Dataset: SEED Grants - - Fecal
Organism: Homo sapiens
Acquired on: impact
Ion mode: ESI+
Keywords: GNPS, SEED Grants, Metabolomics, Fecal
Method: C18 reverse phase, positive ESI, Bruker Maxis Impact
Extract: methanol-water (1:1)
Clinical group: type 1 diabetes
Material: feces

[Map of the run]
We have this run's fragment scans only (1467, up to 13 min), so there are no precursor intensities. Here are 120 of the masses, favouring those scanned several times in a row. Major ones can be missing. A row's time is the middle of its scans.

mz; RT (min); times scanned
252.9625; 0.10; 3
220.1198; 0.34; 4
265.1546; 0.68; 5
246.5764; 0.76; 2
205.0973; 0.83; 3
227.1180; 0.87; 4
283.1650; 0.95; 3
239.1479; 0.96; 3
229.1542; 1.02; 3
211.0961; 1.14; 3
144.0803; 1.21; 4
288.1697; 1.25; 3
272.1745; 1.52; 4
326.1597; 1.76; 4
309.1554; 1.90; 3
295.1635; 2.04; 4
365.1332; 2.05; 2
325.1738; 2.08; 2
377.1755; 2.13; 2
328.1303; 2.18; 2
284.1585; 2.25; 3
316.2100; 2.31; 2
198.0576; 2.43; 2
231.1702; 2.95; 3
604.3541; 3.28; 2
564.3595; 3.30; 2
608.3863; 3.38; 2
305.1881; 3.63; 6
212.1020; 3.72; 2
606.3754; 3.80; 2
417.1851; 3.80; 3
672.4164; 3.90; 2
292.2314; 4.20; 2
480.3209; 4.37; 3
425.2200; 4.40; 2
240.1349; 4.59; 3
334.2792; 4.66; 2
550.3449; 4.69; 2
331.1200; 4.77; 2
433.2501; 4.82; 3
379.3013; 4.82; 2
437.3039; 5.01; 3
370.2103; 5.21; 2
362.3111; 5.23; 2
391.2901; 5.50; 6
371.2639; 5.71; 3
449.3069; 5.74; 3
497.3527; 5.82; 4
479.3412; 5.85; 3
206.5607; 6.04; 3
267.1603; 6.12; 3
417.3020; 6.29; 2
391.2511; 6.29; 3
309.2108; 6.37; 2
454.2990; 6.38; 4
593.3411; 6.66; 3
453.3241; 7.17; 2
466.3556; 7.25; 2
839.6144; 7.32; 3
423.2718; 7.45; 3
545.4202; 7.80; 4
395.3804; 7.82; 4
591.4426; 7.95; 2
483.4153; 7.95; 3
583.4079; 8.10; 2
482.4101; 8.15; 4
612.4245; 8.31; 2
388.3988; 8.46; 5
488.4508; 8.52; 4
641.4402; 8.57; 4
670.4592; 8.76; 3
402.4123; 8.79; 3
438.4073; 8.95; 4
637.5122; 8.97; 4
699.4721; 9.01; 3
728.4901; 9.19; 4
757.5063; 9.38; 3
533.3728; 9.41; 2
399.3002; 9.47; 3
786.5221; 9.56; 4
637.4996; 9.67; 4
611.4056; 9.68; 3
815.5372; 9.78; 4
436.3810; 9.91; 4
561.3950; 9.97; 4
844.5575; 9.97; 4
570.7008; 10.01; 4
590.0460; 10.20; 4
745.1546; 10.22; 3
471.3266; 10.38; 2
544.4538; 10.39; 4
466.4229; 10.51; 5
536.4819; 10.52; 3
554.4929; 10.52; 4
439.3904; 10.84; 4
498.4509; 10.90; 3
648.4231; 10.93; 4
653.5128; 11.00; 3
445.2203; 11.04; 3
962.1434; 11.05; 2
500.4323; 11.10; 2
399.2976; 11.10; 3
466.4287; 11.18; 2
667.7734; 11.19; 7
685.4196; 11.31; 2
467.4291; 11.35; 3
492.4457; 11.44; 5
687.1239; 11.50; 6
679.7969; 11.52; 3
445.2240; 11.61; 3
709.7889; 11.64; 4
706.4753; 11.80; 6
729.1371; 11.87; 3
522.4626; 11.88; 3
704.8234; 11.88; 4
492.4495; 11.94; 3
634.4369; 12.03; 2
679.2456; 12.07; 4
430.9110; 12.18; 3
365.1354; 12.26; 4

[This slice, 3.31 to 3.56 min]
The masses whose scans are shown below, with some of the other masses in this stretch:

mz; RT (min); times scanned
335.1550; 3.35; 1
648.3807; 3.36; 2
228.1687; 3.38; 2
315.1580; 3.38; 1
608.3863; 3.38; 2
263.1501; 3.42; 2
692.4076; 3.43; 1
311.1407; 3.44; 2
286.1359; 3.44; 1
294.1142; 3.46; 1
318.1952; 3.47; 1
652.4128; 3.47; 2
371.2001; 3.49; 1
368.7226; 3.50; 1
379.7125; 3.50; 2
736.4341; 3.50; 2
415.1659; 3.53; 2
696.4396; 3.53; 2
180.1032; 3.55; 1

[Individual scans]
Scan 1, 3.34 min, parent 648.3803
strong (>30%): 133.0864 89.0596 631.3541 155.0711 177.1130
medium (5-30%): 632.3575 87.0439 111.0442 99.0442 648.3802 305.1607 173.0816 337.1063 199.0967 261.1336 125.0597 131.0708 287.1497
C28H58NO15+; most likely C28H54O15 as [M+NH4]+. No structure assigned.
Assigned peaks: 648.3802: precursor; 631.3541: C28H55O15+ loss of NH3; 337.1063: C20H17O5+; 305.1607: C14H25O7+; 287.1497: C14H23O6+; 261.1336: C12H21O6+; 199.0967: C10H15O4+; 177.1130: C8H17O4+; 173.0816: C8H13O4+; 155.0711: C8H11O3+; 133.0864: C6H13O3+; 131.0708: C6H11O3+; 125.0597: C7H9O2+; 111.0442: C6H7O2+; 99.0442: C5H7O2+; 89.0596: C4H9O2+; 87.0439: C4H7O2+
Possible structures for C28H54O15 [M+NH4]+ (probability): OCCOCCOCCOCCOCCOCCOC1COC2C(OCCOCCOCCOCCOCCO)COC12 (in silico) (0.08); O=C(O)CCCCC(=O)OCCOCCOCCOCCOCCOCCOCCOCCOCCOCCOCCO (0.05); not listed (0.87)

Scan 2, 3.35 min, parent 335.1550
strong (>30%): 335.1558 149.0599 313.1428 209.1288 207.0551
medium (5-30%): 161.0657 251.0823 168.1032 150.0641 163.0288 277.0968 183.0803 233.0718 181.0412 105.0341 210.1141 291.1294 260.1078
No confident formula. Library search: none.

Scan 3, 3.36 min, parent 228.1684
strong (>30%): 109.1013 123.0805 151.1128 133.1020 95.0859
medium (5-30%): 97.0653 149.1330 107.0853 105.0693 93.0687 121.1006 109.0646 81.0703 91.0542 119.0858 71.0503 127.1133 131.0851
No confident formula. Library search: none.

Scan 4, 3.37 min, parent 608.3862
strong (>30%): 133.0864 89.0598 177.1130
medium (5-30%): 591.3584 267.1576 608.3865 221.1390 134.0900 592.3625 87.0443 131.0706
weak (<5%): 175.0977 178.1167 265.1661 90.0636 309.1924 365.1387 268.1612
Tentative: HO-PEG13-OH (C26H54O14, [M+NH4]+), OCCOCCOCCOCCOCCOCCOCCOCCOCCOCCOCCOCCOCCO, or a close isomer.
Assigned peaks: 608.3865: precursor; 309.1924: C14H29O7+; 265.1661: C12H25O6+; 221.1390: C10H21O5+; 177.1130: C8H17O4+; 133.0864: C6H13O3+; 89.0598: C4H9O2+; 87.0443: C4H7O2+

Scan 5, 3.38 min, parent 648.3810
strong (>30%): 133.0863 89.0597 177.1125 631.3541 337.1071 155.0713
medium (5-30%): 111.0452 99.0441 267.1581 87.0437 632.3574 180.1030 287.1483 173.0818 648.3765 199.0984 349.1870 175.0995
C28H58NO15+; most likely C28H54O15 as [M+NH4]+. No structure assigned.
Assigned peaks: 648.3765: precursor; 631.3541: C28H55O15+ loss of NH3; 349.1870: C16H29O8+; 337.1071: C20H17O5+; 287.1483: C14H23O6+; 267.1581: C15H23O4+; 180.1030: C10H14NO2+; 177.1125: C8H17O4+; 173.0818: C8H13O4+; 155.0713: C8H11O3+; 133.0863: C6H13O3+; 111.0452: C6H7O2+; 99.0441: C5H7O2+; 89.0597: C4H9O2+; 87.0437: C4H7O2+
Possible structures for C28H54O15 [M+NH4]+ (probability): OCCOCCOCCOCCOCCOCCOC1COC2C(OCCOCCOCCOCCOCCO)COC12 (in silico) (0.08); O=C(O)CCCCC(=O)OCCOCCOCCOCCOCCOCCOCCOCCOCCOCCOCCO (0.05); not listed (0.87)

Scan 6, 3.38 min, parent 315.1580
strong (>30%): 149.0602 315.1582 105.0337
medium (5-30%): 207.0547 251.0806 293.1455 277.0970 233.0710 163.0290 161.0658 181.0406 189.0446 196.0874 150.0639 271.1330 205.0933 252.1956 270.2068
Best ion formula, uncertain: C17H24NaO4+.
Assigned peaks: 149.0602: C9H9O2+; 105.0337: C7H5O+
Possible structures for C17H24O4 [M+Na]+ (probability): 2-octanoyloxyethyl benzoate, CCCCCCCC(=O)OCCOC(=O)c1ccccc1 (0.19); 2-(2-ethylhexanoyloxy)ethyl benzoate, CCCCC(CC)C(=O)OCCOC(=O)c1ccccc1 (0.06); not listed (0.75)

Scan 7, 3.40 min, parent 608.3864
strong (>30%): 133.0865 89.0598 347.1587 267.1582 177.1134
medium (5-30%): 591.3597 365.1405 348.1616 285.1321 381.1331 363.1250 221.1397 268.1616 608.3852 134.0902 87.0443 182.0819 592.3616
[M+NH4]+ of C26H54O14; best candidate, uncertain: HO-PEG13-OH, OCCOCCOCCOCCOCCOCCOCCOCCOCCOCCOCCOCCOCCO. Likely class: Organooxygen compounds.
Assigned peaks: 608.3852: precursor; 591.3597: C26H55O14+ loss of NH3; 285.1321: C14H21O6+; 267.1582: C15H23O4+; 221.1397: C10H21O5+; 182.0819: C9H12NO3+; 177.1134: C8H17O4+; 133.0865: C6H13O3+; 89.0598: C4H9O2+; 87.0443: C4H7O2+
Possible structures for C26H54O14 [M+NH4]+ (probability): HO-PEG13-OH, OCCOCCOCCOCCOCCOCCOCCOCCOCCOCCOCCOCCOCCO (0.59); not listed (0.41)

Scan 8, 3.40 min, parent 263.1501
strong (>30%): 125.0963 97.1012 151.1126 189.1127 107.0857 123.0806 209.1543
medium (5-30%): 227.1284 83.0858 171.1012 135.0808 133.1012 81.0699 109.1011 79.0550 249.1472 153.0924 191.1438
Probably MG 9:1;O2, C12H22O6, as [M+H]+.
Assigned peaks: 227.1284: C12H19O4+ loss of 2 H2O; 189.1127: C9H17O4+ loss of C3H6O2; 171.1012: C9H15O3+ loss of C3H8O3; 153.0924: C9H13O2+; 151.1126: C10H15O+; 135.0808: C9H11O+; 133.1012: C10H13+; 125.0963: C8H13O+; 123.0806: C8H11O+; 109.1011: C8H13+; 107.0857: C8H11+; 97.1012: C7H13+; 83.0858: C6H11+; 81.0699: C6H9+; 79.0550: C6H7+

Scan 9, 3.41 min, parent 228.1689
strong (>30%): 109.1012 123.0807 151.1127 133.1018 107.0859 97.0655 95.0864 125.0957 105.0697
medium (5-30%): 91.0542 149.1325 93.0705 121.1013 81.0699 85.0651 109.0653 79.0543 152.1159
Low-mass fragments fit 107.0859 C8H11+, 93.0705 C7H9+. No confident formula. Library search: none.

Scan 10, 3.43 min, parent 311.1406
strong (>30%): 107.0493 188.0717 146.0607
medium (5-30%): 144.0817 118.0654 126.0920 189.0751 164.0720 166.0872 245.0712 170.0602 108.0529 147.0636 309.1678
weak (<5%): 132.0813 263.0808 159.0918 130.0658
C18H19N2O3+; most likely C18H18N2O3 as [M+H]+. No structure assigned.
Assigned peaks: 263.0808: C16H11N2O2+; 245.0712: C16H9N2O+; 188.0717: C11H10NO2+; 170.0602: C11H8NO+; 166.0872: C9H12NO2+; 164.0720: C9H10NO2+; 159.0918: C10H11N2+; 146.0607: C9H8NO+; 144.0817: C10H10N+; 132.0813: C9H10N+; 126.0920: C7H12NO+; 118.0654: C8H8N+; 107.0493: C7H7O+

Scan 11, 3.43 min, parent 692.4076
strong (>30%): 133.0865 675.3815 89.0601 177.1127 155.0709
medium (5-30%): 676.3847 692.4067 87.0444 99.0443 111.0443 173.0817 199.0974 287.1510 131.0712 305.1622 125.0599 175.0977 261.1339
C30H62NO16+; most likely C30H58O16 as [M+NH4]+. No structure assigned.
Assigned peaks: 692.4067: precursor; 675.3815: C30H59O16+ loss of NH3; 261.1339: C12H21O6+; 199.0974: C10H15O4+; 177.1127: C8H17O4+; 175.0977: C8H15O4+; 173.0817: C8H13O4+; 155.0709: C8H11O3+; 133.0865: C6H13O3+; 131.0712: C6H11O3+; 125.0599: C7H9O2+; 111.0443: C6H7O2+; 99.0443: C5H7O2+; 89.0601: C4H9O2+; 87.0444: C4H7O2+
Possible structures for C30H58O16 [M+NH4]+ (probability): OCCOCCOCCOCCOCCOCCOC1COC2C(OCCOCCOCCOCCOCCOCCO)COC12 (in silico) (0.08); O=C(O)CCCCC(=O)OCCOCCOCCOCCOCCOCCOCCOCCOCCOCCOCCOCCO (0.04); O=C(CCCCC(=O)OCCOCCOCCOCCOCCOCCO)OCCOCCOCCOCCOCCOCCO (in silico) (0.03); not listed (0.85)

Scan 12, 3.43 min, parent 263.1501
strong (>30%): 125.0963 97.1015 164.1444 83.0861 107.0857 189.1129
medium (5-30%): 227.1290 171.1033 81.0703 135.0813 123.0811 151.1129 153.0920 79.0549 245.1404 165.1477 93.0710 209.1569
Probably MG 9:1;O2, C12H22O6, as [M+H]+. This scan alone may not settle the call.
Assigned peaks: 245.1404: C12H21O5+ loss of H2O; 227.1290: C12H19O4+ loss of 2 H2O; 189.1129: C9H17O4+ loss of C3H6O2; 171.1033: C9H15O3+ loss of C3H8O3; 153.0920: C9H13O2+; 151.1129: C10H15O+; 135.0813: C9H11O+; 125.0963: C8H13O+; 123.0811: C8H11O+; 107.0857: C8H11+; 97.1015: C7H13+; 93.0710: C7H9+; 83.0861: C6H11+; 81.0703: C6H9+; 79.0549: C6H7+

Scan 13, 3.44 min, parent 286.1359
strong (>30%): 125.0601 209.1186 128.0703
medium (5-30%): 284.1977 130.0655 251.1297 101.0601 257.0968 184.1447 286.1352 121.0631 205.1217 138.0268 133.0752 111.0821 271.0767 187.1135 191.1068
Low-mass fragments fit 130.0655 C9H8N+, 111.0821 C7H11O+. Commonly read as 130.0655 (indole methylene), though other structures fit. No confident formula. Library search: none.

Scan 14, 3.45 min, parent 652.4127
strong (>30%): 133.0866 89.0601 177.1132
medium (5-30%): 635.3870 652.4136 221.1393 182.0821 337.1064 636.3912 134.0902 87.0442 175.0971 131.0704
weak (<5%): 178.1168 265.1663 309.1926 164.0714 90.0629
Tentative: HO-PEG14-OH (C28H58O15, [M+NH4]+), OCCOCCOCCOCCOCCOCCOCCOCCOCCOCCOCCOCCOCCOCCO, or a close isomer.
Assigned peaks: 652.4136: precursor; 635.3870: C28H59O15+ loss of NH3; 309.1926: C14H29O7+; 265.1663: C12H25O6+; 221.1393: C10H21O5+; 177.1132: C8H17O4+; 175.0971: C8H15O4+; 133.0866: C6H13O3+; 131.0704: C6H11O3+; 89.0601: C4H9O2+; 87.0442: C4H7O2+

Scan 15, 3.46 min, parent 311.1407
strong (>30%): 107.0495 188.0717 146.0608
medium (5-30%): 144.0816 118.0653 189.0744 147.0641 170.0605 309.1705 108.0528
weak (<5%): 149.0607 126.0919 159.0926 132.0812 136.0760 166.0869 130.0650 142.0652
C18H19N2O3+; most likely C18H18N2O3 as [M+H]+. No structure assigned.
Assigned peaks: 188.0717: C11H10NO2+; 170.0605: C11H8NO+; 149.0607: C9H9O2+; 146.0608: C9H8NO+; 144.0816: C10H10N+; 118.0653: C8H8N+; 107.0495: C7H7O+

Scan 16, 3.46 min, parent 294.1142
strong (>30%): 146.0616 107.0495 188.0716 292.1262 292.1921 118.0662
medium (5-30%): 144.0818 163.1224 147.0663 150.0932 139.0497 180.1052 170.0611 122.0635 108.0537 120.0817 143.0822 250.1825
Best ion formula, uncertain: C18H16NO3+. This ion alone may not settle the call.
Assigned peaks: 188.0716: C11H10NO2+; 170.0611: C11H8NO+; 146.0616: C9H8NO+; 144.0818: C10H10N+; 120.0817: C8H10N+; 118.0662: C8H8N+; 107.0495: C7H7O+

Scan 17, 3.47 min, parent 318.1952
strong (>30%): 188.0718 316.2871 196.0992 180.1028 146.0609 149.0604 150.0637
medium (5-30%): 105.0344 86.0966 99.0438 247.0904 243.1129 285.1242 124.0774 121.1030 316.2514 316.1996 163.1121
Low-mass fragments fit 124.0774 C7H10NO+, 86.0966 C5H12N+. Commonly read as 86.0966 (leucine or isoleucine immonium), though other structures fit. No confident formula. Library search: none.

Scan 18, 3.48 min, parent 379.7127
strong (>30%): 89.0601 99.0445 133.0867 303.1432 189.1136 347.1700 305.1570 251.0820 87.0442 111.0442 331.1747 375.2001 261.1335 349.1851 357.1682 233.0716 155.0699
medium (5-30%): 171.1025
Low-mass fragments fit 89.0601 C4H9O2+, 87.0442 C4H7O2+. Commonly read as 89.0601 (polyethylene glycol unit), though other structures fit. No confident formula. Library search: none.

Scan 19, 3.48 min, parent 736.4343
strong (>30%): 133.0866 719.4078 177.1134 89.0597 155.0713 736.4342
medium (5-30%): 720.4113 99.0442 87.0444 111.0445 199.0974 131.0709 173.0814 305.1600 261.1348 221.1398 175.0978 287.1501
Best ion formula, uncertain: C32H66NO17+.
Assigned peaks: 736.4342: precursor; 719.4078: C32H63O17+ loss of NH3; 305.1600: C14H25O7+; 287.1501: C14H23O6+; 261.1348: C12H21O6+; 221.1398: C10H21O5+; 199.0974: C10H15O4+; 177.1134: C8H17O4+; 175.0978: C8H15O4+; 173.0814: C8H13O4+; 155.0713: C8H11O3+; 133.0866: C6H13O3+; 131.0709: C6H11O3+; 111.0445: C6H7O2+; 99.0442: C5H7O2+; 89.0597: C4H9O2+; 87.0444: C4H7O2+

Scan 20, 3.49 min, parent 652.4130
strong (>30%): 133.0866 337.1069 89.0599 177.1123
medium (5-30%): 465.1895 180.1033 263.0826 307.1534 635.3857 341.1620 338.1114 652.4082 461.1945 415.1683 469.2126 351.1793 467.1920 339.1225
Best ion formula, uncertain: C28H62NO15+.
Assigned peaks: 652.4082: precursor; 635.3857: C28H59O15+ loss of NH3; 467.1920: C16H35O15+; 351.1793: C19H27O6+; 307.1534: C17H23O5+; 180.1033: C10H14NO2+; 177.1123: C8H17O4+; 133.0866: C6H13O3+; 89.0599: C4H9O2+

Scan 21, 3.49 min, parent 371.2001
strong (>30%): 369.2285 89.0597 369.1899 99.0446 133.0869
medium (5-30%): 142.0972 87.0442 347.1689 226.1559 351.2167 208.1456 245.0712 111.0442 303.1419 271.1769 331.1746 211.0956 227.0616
Low-mass fragments fit 89.0597 C4H9O2+, 87.0442 C4H7O2+. Commonly read as 89.0597 (polyethylene glycol unit), though other structures fit. No confident formula. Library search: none.

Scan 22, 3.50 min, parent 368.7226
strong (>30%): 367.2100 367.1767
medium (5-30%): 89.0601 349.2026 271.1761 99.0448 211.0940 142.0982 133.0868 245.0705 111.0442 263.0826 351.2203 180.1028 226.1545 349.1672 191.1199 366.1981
Low-mass fragments fit 89.0601 C4H9O2+. Commonly read as 89.0601 (polyethylene glycol unit), though other structures fit. No confident formula. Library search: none.

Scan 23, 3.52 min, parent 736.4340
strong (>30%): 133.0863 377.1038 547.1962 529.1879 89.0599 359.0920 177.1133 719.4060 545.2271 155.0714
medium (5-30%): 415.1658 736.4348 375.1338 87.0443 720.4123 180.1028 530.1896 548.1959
Neutral losses: NH3 to 719.4060. Low-mass fragments fit 89.0599 C4H9O2+, 87.0443 C4H7O2+. Commonly read as 89.0599 (polyethylene glycol unit), though other structures fit. No confident formula. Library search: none.

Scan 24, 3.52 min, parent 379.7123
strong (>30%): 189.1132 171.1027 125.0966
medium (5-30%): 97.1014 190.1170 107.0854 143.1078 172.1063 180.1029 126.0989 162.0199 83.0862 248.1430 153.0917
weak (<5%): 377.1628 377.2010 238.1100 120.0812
Low-mass fragments fit 97.1014 C7H13+, 83.0862 C6H11+. No confident formula. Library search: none.

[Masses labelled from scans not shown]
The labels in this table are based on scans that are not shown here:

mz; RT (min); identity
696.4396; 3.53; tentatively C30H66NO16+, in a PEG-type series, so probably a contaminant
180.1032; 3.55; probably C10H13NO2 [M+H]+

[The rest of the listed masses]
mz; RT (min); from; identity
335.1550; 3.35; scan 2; no label
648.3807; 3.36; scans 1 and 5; probably C28H54O15 [M+NH4]+, in a PEG-type series, so probably a contaminant
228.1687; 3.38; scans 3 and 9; no label
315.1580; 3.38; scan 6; tentatively C17H24NaO4+
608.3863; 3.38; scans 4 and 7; tentatively HO-PEG13-OH or an isomer, C26H54O14 [M+NH4]+, usually a lab contaminant
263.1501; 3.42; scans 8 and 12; likely MG 9:1;O2, C12H22O6 [M+H]+
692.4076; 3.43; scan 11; probably C30H58O16 [M+NH4]+, in a PEG-type series, so probably a contaminant
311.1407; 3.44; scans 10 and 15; probably C18H18N2O3 [M+H]+
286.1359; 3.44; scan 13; no label
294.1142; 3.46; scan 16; tentatively C18H16NO3+
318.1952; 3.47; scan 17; no label
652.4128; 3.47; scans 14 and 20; tentatively HO-PEG14-OH or an isomer, C28H58O15 [M+NH4]+, usually a lab contaminant
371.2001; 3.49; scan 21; no label
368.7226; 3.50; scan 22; no label
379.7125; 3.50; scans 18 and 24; no label
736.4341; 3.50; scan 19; tentatively C32H66NO17+, in a PEG-type series, so probably a contaminant
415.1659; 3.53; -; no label